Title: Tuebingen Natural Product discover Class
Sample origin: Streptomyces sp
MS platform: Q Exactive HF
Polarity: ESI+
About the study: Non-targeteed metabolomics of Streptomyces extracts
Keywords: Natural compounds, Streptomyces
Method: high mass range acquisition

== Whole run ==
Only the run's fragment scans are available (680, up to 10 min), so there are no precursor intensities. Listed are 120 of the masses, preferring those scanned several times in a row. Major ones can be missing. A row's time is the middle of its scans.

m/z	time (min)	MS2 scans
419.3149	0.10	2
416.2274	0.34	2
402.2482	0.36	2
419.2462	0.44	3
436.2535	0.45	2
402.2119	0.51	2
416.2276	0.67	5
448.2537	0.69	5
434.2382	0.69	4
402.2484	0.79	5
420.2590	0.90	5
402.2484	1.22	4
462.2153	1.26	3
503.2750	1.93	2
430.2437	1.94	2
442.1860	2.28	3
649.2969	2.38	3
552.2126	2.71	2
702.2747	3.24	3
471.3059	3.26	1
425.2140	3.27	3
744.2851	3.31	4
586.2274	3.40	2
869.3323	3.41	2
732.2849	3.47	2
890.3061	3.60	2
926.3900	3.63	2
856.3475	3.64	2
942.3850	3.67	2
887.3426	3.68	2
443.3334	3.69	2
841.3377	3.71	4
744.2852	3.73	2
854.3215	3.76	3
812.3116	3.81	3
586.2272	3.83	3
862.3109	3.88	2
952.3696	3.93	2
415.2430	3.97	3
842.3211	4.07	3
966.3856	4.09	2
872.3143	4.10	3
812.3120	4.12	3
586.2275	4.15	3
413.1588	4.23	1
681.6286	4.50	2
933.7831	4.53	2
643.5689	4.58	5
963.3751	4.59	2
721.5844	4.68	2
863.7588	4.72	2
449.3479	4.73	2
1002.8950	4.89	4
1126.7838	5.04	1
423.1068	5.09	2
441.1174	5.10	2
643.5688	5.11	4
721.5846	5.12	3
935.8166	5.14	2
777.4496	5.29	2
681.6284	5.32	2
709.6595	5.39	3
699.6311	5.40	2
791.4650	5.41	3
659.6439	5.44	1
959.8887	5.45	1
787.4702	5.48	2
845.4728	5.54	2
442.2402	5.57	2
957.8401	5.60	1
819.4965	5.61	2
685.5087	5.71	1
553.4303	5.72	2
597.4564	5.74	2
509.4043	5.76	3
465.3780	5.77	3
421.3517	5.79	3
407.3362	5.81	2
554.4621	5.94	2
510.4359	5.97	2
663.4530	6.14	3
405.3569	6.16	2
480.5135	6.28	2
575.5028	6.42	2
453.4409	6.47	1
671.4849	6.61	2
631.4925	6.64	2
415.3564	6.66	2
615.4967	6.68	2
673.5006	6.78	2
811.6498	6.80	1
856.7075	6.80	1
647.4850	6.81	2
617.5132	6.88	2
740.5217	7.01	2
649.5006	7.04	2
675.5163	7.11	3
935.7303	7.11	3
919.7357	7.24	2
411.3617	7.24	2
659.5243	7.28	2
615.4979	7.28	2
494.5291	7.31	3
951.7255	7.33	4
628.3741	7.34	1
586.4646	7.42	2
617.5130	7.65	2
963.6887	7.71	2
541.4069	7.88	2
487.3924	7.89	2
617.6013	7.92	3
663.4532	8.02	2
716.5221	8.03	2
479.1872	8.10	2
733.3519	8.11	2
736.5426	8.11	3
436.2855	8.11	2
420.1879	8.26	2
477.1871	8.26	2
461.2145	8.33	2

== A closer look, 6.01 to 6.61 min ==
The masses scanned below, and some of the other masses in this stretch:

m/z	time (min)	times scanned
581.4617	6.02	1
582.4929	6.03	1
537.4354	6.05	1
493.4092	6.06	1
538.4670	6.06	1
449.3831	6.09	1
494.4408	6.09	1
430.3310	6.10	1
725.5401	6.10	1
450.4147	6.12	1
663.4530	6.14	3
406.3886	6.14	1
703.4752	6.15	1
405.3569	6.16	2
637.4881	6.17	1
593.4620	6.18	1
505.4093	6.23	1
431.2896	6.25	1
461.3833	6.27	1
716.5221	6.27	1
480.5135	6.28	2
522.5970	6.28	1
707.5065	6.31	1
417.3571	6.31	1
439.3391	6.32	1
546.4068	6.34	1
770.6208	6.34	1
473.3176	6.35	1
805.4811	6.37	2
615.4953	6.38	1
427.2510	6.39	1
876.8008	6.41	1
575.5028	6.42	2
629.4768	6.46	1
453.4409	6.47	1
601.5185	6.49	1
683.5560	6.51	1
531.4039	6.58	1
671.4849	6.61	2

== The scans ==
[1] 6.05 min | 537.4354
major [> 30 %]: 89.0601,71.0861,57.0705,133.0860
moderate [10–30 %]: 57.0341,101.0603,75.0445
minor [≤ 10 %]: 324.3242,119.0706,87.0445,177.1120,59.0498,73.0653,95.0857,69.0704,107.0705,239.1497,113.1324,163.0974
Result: Likely formula C29H60O8 ([M+H]+, ion C29H61O8+). (p = 0.94). Class: Organooxygen compounds.
Peaks:
- 57.0341 C3H5O+
- 57.0705 C4H9+
- 59.0498 C3H7O+
- 71.0861 C5H11+
- 73.0653 C4H9O+
- 75.0445 C3H7O2+
- 87.0445 C4H7O2+
- 101.0603 C5H9O2+
- 119.0706 C5H11O3+
Structure candidates for C29H60O8 [M+H]+, most likely first:
- CCCCCCCCCCCCCCCOCCOCCOCCOCCOCCOCCOCCO, p=47%
- CC(C)CCCC(C)CCCC(C)CCOCCOCCOCCOCCOCCOCCOCCO, p=4%
- none of these, p=49%

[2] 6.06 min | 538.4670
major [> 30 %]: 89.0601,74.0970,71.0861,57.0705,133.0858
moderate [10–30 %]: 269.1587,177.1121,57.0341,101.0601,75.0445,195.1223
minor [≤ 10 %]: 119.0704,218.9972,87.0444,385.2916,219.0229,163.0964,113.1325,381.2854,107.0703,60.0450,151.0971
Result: The ion is C29H64NO7+. (p = 0.94).
Peaks:
- 57.0341 C3H5O+
- 57.0705 C4H9+
- 71.0861 C5H11+
- 75.0445 C3H7O2+
- 87.0444 C4H7O2+
- 101.0601 C5H9O2+
- 107.0703 C4H11O3+
- 113.1325 C8H17+
- 119.0704 C5H11O3+
- 151.0971 C6H15O4+
- 163.0964 C7H15O4+
- 195.1223 C8H19O5+
- 381.2854 C19H41O7+ (C10H23N lost)

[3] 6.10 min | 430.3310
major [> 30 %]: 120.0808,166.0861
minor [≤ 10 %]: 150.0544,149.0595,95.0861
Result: Likely formula C27H43NO3 ([M+H]+, ion C27H44NO3+). (p = 0.98). Class: Carboxylic acids and derivatives.
Peaks:
- 120.0808 C8H10N+
- 150.0544 C8H8NO2+
- 166.0861 C9H12NO2+

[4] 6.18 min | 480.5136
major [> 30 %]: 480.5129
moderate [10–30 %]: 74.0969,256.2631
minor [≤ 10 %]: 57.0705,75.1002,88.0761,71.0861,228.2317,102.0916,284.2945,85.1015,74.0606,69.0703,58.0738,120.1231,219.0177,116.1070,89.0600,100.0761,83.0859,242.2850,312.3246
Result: Tentative composition C32H66NO+. This spectrum alone may not be enough to confirm it. (p = 0.58).
Peaks:
- 57.0705 C4H9+
- 69.0703 C5H9+
- 71.0861 C5H11+
- 74.0606 C3H8NO+
- 74.0969 C4H12N+
- 85.1015 C6H13+
- 88.0761 C4H10NO+
- 102.0916 C5H12NO+
- 228.2317 C14H30NO+
- 256.2631 C16H34NO+
- 284.2945 C18H38NO+ (C14H28 lost)
- 480.5129 C32H66NO+ (precursor)

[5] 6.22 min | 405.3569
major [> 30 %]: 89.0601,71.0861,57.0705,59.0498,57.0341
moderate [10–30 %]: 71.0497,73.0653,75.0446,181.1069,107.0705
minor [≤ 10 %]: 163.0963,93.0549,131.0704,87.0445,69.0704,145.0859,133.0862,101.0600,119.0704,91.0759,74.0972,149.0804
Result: Likely formula C23H48O5 ([M+H]+, ion C23H49O5+). (p = 0.99). Class: Glycerolipids.
Peaks:
- 57.0341 C3H5O+
- 57.0705 C4H9+
- 59.0498 C3H7O+
- 69.0704 C5H9+
- 71.0497 C4H7O+
- 71.0861 C5H11+
- 73.0653 C4H9O+
- 75.0446 C3H7O2+
- 87.0445 C4H7O2+
- 93.0549 C3H9O3+
- 107.0705 C4H11O3+
- 131.0704 C6H11O3+
- 145.0859 C7H13O3+
- 163.0963 C7H15O4+
- 181.1069 C7H17O5+

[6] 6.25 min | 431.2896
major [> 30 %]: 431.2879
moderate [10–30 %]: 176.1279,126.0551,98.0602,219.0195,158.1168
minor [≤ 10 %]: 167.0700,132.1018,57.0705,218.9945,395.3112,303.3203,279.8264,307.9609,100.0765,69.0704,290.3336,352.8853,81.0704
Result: Small ions: 132.1018 C6H14NO2+, 126.0551 C6H8NO2+, 98.0602 C5H8NO+, 81.0704 C6H9+, 69.0704 C5H9+. Tentative formulas, best first: C25H39N2O4+, score 0.35. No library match.

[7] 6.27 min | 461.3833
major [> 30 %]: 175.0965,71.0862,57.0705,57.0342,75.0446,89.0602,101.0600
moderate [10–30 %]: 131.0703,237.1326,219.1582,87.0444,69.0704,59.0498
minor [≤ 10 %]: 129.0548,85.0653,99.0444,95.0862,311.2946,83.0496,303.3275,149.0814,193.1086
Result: The ion is C26H53O6+. (p = 0.98).
Peaks:
- 57.0342 C3H5O+
- 57.0705 C4H9+
- 59.0498 C3H7O+
- 69.0704 C5H9+
- 71.0862 C5H11+
- 75.0446 C3H7O2+
- 83.0496 C5H7O+
- 85.0653 C5H9O+
- 87.0444 C4H7O2+
- 95.0862 C7H11+
- 99.0444 C5H7O2+
- 101.0600 C5H9O2+
- 129.0548 C6H9O3+
- 131.0703 C6H11O3+
- 149.0814 C6H13O4+
- 175.0965 C8H15O4+
- 237.1326 C10H21O6+
- 311.2946 C20H39O2+ (C6H14O4 lost)

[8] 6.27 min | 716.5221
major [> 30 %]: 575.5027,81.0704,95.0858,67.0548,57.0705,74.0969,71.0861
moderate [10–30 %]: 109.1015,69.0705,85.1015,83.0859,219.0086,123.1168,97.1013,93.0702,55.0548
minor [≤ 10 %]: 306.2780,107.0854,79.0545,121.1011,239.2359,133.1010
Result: Lipid: PE 34:2 (C39H74NO8P, [M+H]+).
Peaks:
- 55.0548 C4H7+
- 57.0705 C4H9+
- 67.0548 C5H7+
- 69.0705 C5H9+
- 71.0861 C5H11+
- 74.0969 C4H12N+
- 79.0545 C6H7+
- 81.0704 C6H9+
- 83.0859 C6H11+
- 85.1015 C6H13+
- 93.0702 C7H9+
- 95.0858 C7H11+
- 97.1013 C7H13+
- 107.0854 C8H11+
- 109.1015 C8H13+
- 121.1011 C9H13+
- 123.1168 C9H15+
- 133.1010 C10H13+
- 575.5027 C37H67O4+ (C2H8NO4P lost)

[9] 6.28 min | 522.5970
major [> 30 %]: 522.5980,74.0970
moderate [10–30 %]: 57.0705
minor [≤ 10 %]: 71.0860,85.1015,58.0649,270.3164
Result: The ion is C36H76N+. (p = 1.00). Class: Organonitrogen compounds.
Peaks:
- 57.0705 C4H9+
- 58.0649 C3H8N+
- 71.0860 C5H11+
- 74.0970 C4H12N+
- 85.1015 C6H13+
- 522.5980 C36H76N+ (precursor)

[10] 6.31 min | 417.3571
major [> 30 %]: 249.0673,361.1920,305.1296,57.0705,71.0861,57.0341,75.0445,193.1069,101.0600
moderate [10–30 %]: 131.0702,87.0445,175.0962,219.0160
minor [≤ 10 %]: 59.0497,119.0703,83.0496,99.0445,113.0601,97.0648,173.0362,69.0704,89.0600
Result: Tentative composition C24H49O5+. This scan alone may not settle the call. (p = 0.75).
Peaks:
- 57.0341 C3H5O+
- 57.0705 C4H9+
- 59.0497 C3H7O+
- 71.0861 C5H11+
- 75.0445 C3H7O2+
- 83.0496 C5H7O+
- 87.0445 C4H7O2+
- 99.0445 C5H7O2+
- 101.0600 C5H9O2+
- 119.0703 C5H11O3+
- 131.0702 C6H11O3+
- 175.0962 C8H15O4+
- 193.1069 C8H17O5+

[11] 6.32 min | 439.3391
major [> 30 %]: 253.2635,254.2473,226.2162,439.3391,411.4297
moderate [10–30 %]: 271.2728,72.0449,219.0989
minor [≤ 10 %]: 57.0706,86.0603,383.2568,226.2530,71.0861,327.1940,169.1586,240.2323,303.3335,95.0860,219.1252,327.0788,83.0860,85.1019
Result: Tentative composition C24H48NaO5+. This ion alone may not settle the call. Much of the strong signal is not assigned to this ion.

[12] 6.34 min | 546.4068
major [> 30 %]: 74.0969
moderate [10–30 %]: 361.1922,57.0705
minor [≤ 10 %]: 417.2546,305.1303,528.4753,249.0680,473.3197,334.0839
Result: Small ions: 74.0969 C4H12N+. Tentative formulas, best first: C33H57NO3P+, score 0.18. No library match.

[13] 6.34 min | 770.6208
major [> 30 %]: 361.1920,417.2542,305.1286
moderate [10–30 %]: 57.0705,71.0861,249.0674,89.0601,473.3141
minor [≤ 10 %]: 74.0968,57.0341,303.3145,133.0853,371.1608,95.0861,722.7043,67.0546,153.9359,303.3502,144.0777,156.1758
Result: Small ions: 89.0601 C4H9O2+, 74.0968 C4H12N+, 71.0861 C5H11+. No formula scored well. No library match.

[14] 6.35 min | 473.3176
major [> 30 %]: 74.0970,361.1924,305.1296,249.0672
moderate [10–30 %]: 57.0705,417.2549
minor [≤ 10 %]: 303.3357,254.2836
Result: Likely formula C29H45O3P ([M+H]+, ion C29H46O3P+). (p = 0.73). Class: Benzene and substituted derivatives.
Peaks:
- 57.0705 C4H9+
- 249.0672 C13H14O3P+
- 305.1296 C17H22O3P+ (C12H24 lost)
- 361.1924 C21H30O3P+ (C8H16 lost)
- 417.2549 C25H38O3P+ (C4H8 lost)
Structure candidates for C29H45O3P [M+H]+, most likely first:
- bis(2,4-ditert-butylphenyl) methyl phosphite, COP(Oc1ccc(C(C)(C)C)cc1C(C)(C)C)Oc1ccc(C(C)(C)C)cc1C(C)(C)C, p=12%
- CC(C)(C)c1ccc(OP(C)(=O)Oc2ccc(C(C)(C)C)cc2C(C)(C)C)c(C(C)(C)C)c1, p=10%
- none of these, p=78%

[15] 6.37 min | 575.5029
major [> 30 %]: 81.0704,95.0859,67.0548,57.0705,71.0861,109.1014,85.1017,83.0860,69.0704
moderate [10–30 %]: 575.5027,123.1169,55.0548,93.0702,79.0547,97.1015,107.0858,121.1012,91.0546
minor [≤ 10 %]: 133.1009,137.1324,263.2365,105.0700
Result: Likely formula C37H68O5 ([M+H-H2O]+, ion C37H67O4+). (p = 0.95). Class: Glycerolipids.
Peaks:
- 55.0548 C4H7+
- 57.0705 C4H9+
- 67.0548 C5H7+
- 69.0704 C5H9+
- 71.0861 C5H11+
- 79.0547 C6H7+
- 81.0704 C6H9+
- 83.0860 C6H11+
- 85.1017 C6H13+
- 91.0546 C7H7+
- 93.0702 C7H9+
- 95.0859 C7H11+
- 97.1015 C7H13+
- 105.0700 C8H9+
- 107.0858 C8H11+
- 109.1014 C8H13+
- 121.1012 C9H13+
- 123.1169 C9H15+
- 133.1009 C10H13+
- 137.1324 C10H17+
- 263.2365 C18H31O+
- 575.5027 C37H67O4+ (precursor)

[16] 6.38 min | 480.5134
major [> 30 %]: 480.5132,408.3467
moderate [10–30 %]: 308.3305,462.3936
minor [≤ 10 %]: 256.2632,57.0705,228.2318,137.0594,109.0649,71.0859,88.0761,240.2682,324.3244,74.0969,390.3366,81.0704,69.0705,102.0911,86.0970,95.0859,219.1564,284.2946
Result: Small ions: 109.0649 C7H9O+, 102.0911 C5H12NO+, 95.0859 C7H11+, 88.0761 C4H10NO+, 86.0970 C5H12N+, 81.0704 C6H9+, 74.0969 C4H12N+, 71.0859 C5H11+. No formula scored well. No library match.

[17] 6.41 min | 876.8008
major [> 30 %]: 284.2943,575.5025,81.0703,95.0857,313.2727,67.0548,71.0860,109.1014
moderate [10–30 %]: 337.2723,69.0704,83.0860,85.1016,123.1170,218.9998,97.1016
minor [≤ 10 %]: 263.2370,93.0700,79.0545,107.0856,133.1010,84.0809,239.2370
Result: The ion is C55H106NO6+. (p = 0.97).
Peaks:
- 67.0548 C5H7+
- 69.0704 C5H9+
- 71.0860 C5H11+
- 79.0545 C6H7+
- 81.0703 C6H9+
- 83.0860 C6H11+
- 85.1016 C6H13+
- 93.0700 C7H9+
- 95.0857 C7H11+
- 97.1016 C7H13+
- 107.0856 C8H11+
- 109.1014 C8H13+
- 123.1170 C9H15+
- 133.1010 C10H13+
- 239.2370 C16H31O+
- 263.2370 C18H31O+
- 284.2943 C18H38NO+
- 575.5025 C37H67O4+

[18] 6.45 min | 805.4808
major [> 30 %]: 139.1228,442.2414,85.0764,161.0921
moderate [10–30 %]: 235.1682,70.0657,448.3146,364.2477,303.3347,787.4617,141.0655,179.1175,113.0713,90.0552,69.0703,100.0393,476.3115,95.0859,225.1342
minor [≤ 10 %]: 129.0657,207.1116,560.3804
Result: Likely formula C39H64N8O10 ([M+H]+, ion C39H65N8O10+). (p = 0.74).
Peaks:
- 69.0703 C5H9+
- 70.0657 C4H8N+
- 85.0764 C4H9N2+
- 90.0552 C3H8NO2+
- 95.0859 C7H11+
- 100.0393 C4H6NO2+
- 113.0713 C5H9N2O+
- 129.0657 C5H9N2O2+
- 139.1228 C8H15N2+
- 141.0655 C6H9N2O2+
- 161.0921 C6H13N2O3+
- 179.1175 C10H15N2O+
- 235.1682 C13H21N3O+•

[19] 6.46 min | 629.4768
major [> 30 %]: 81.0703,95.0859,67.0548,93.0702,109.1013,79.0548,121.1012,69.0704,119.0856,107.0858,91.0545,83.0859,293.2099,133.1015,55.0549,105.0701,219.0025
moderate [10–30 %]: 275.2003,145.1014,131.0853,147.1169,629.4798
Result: Level 4: C39H64O6 | [M+H]+.
Peaks:
- 55.0549 C4H7+
- 67.0548 C5H7+
- 69.0704 C5H9+
- 79.0548 C6H7+
- 81.0703 C6H9+
- 83.0859 C6H11+
- 91.0545 C7H7+
- 93.0702 C7H9+
- 95.0859 C7H11+
- 105.0701 C8H9+
- 107.0858 C8H11+
- 109.1013 C8H13+
- 119.0856 C9H11+
- 121.1012 C9H13+
- 131.0853 C10H11+
- 133.1015 C10H13+
- 145.1014 C11H13+
- 147.1169 C11H15+
- 275.2003 C18H27O2+
- 629.4798 C39H65O6+ (precursor)

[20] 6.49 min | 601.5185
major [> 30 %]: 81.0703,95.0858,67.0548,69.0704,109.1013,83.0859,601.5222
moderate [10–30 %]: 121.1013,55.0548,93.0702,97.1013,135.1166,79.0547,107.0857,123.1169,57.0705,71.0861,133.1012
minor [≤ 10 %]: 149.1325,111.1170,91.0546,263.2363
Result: Likely formula C39H70O5 ([M+H-H2O]+, ion C39H69O4+). (p = 0.91). Class: Glycerolipids.
Peaks:
- 55.0548 C4H7+
- 57.0705 C4H9+
- 67.0548 C5H7+
- 69.0704 C5H9+
- 71.0861 C5H11+
- 79.0547 C6H7+
- 81.0703 C6H9+
- 83.0859 C6H11+
- 91.0546 C7H7+
- 93.0702 C7H9+
- 95.0858 C7H11+
- 97.1013 C7H13+
- 107.0857 C8H11+
- 109.1013 C8H13+
- 111.1170 C8H15+
- 121.1013 C9H13+
- 123.1169 C9H15+
- 133.1012 C10H13+
- 135.1166 C10H15+
- 149.1325 C11H17+
- 601.5222 C39H69O4+ (precursor)

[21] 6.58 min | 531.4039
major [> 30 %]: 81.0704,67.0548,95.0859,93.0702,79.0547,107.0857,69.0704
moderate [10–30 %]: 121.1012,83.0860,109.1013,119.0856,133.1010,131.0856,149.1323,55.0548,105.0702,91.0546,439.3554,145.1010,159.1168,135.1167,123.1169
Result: The ion is C33H55O5+. (p = 0.99).
Peaks:
- 55.0548 C4H7+
- 67.0548 C5H7+
- 69.0704 C5H9+
- 79.0547 C6H7+
- 81.0704 C6H9+
- 83.0860 C6H11+
- 91.0546 C7H7+
- 93.0702 C7H9+
- 95.0859 C7H11+
- 105.0702 C8H9+
- 107.0857 C8H11+
- 109.1013 C8H13+
- 119.0856 C9H11+
- 121.1012 C9H13+
- 123.1169 C9H15+
- 131.0856 C10H11+
- 133.1010 C10H13+
- 135.1167 C10H15+
- 145.1010 C11H13+
- 149.1323 C11H17+
- 159.1168 C12H15+

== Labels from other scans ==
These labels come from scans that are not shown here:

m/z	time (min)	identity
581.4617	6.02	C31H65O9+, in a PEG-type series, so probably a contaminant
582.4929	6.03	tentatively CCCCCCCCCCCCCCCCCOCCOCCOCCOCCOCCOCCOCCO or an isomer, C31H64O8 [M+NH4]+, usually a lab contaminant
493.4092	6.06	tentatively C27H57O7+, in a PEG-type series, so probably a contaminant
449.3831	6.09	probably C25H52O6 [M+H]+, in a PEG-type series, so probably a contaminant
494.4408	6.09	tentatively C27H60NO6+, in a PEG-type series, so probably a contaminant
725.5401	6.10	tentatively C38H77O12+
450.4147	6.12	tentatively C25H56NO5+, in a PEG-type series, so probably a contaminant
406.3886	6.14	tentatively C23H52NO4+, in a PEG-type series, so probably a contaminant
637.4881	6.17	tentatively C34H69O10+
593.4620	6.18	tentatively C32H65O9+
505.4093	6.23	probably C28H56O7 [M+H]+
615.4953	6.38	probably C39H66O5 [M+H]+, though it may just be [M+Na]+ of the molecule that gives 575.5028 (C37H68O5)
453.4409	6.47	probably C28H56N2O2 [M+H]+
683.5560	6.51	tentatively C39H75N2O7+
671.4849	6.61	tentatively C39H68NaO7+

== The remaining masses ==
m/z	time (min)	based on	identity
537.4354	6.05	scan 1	probably C29H60O8 [M+H]+, in a PEG-type series, so probably a contaminant
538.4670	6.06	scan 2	C29H64NO7+, in a PEG-type series, so probably a contaminant
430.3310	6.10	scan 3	probably C27H43NO3 [M+H]+
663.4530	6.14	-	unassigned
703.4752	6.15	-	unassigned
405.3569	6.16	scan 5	probably C23H48O5 [M+H]+, in a PEG-type series, so probably a contaminant
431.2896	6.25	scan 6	unassigned
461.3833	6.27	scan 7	C26H53O6+
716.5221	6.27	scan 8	PE 34:2, C39H74NO8P [M+H]+
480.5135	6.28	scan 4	tentatively C32H66NO+
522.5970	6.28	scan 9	C36H76N+
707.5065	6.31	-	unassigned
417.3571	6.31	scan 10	tentatively C24H49O5+
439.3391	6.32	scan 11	tentatively C24H48NaO5+ (the spectrum may be mixed)
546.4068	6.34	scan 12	unassigned
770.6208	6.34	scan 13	unassigned
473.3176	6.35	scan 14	probably C29H45O3P [M+H]+
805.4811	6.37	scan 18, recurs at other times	probably C39H64N8O10 [M+H]+ (perhaps background, or a peak's tail)
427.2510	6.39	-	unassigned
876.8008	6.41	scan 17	C55H106NO6+
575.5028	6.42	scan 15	probably C37H68O5 [M+H-H2O]+
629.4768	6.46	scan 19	probably C39H64O6 [M+H]+
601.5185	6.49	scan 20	probably C39H70O5 [M+H-H2O]+
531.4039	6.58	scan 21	C33H55O5+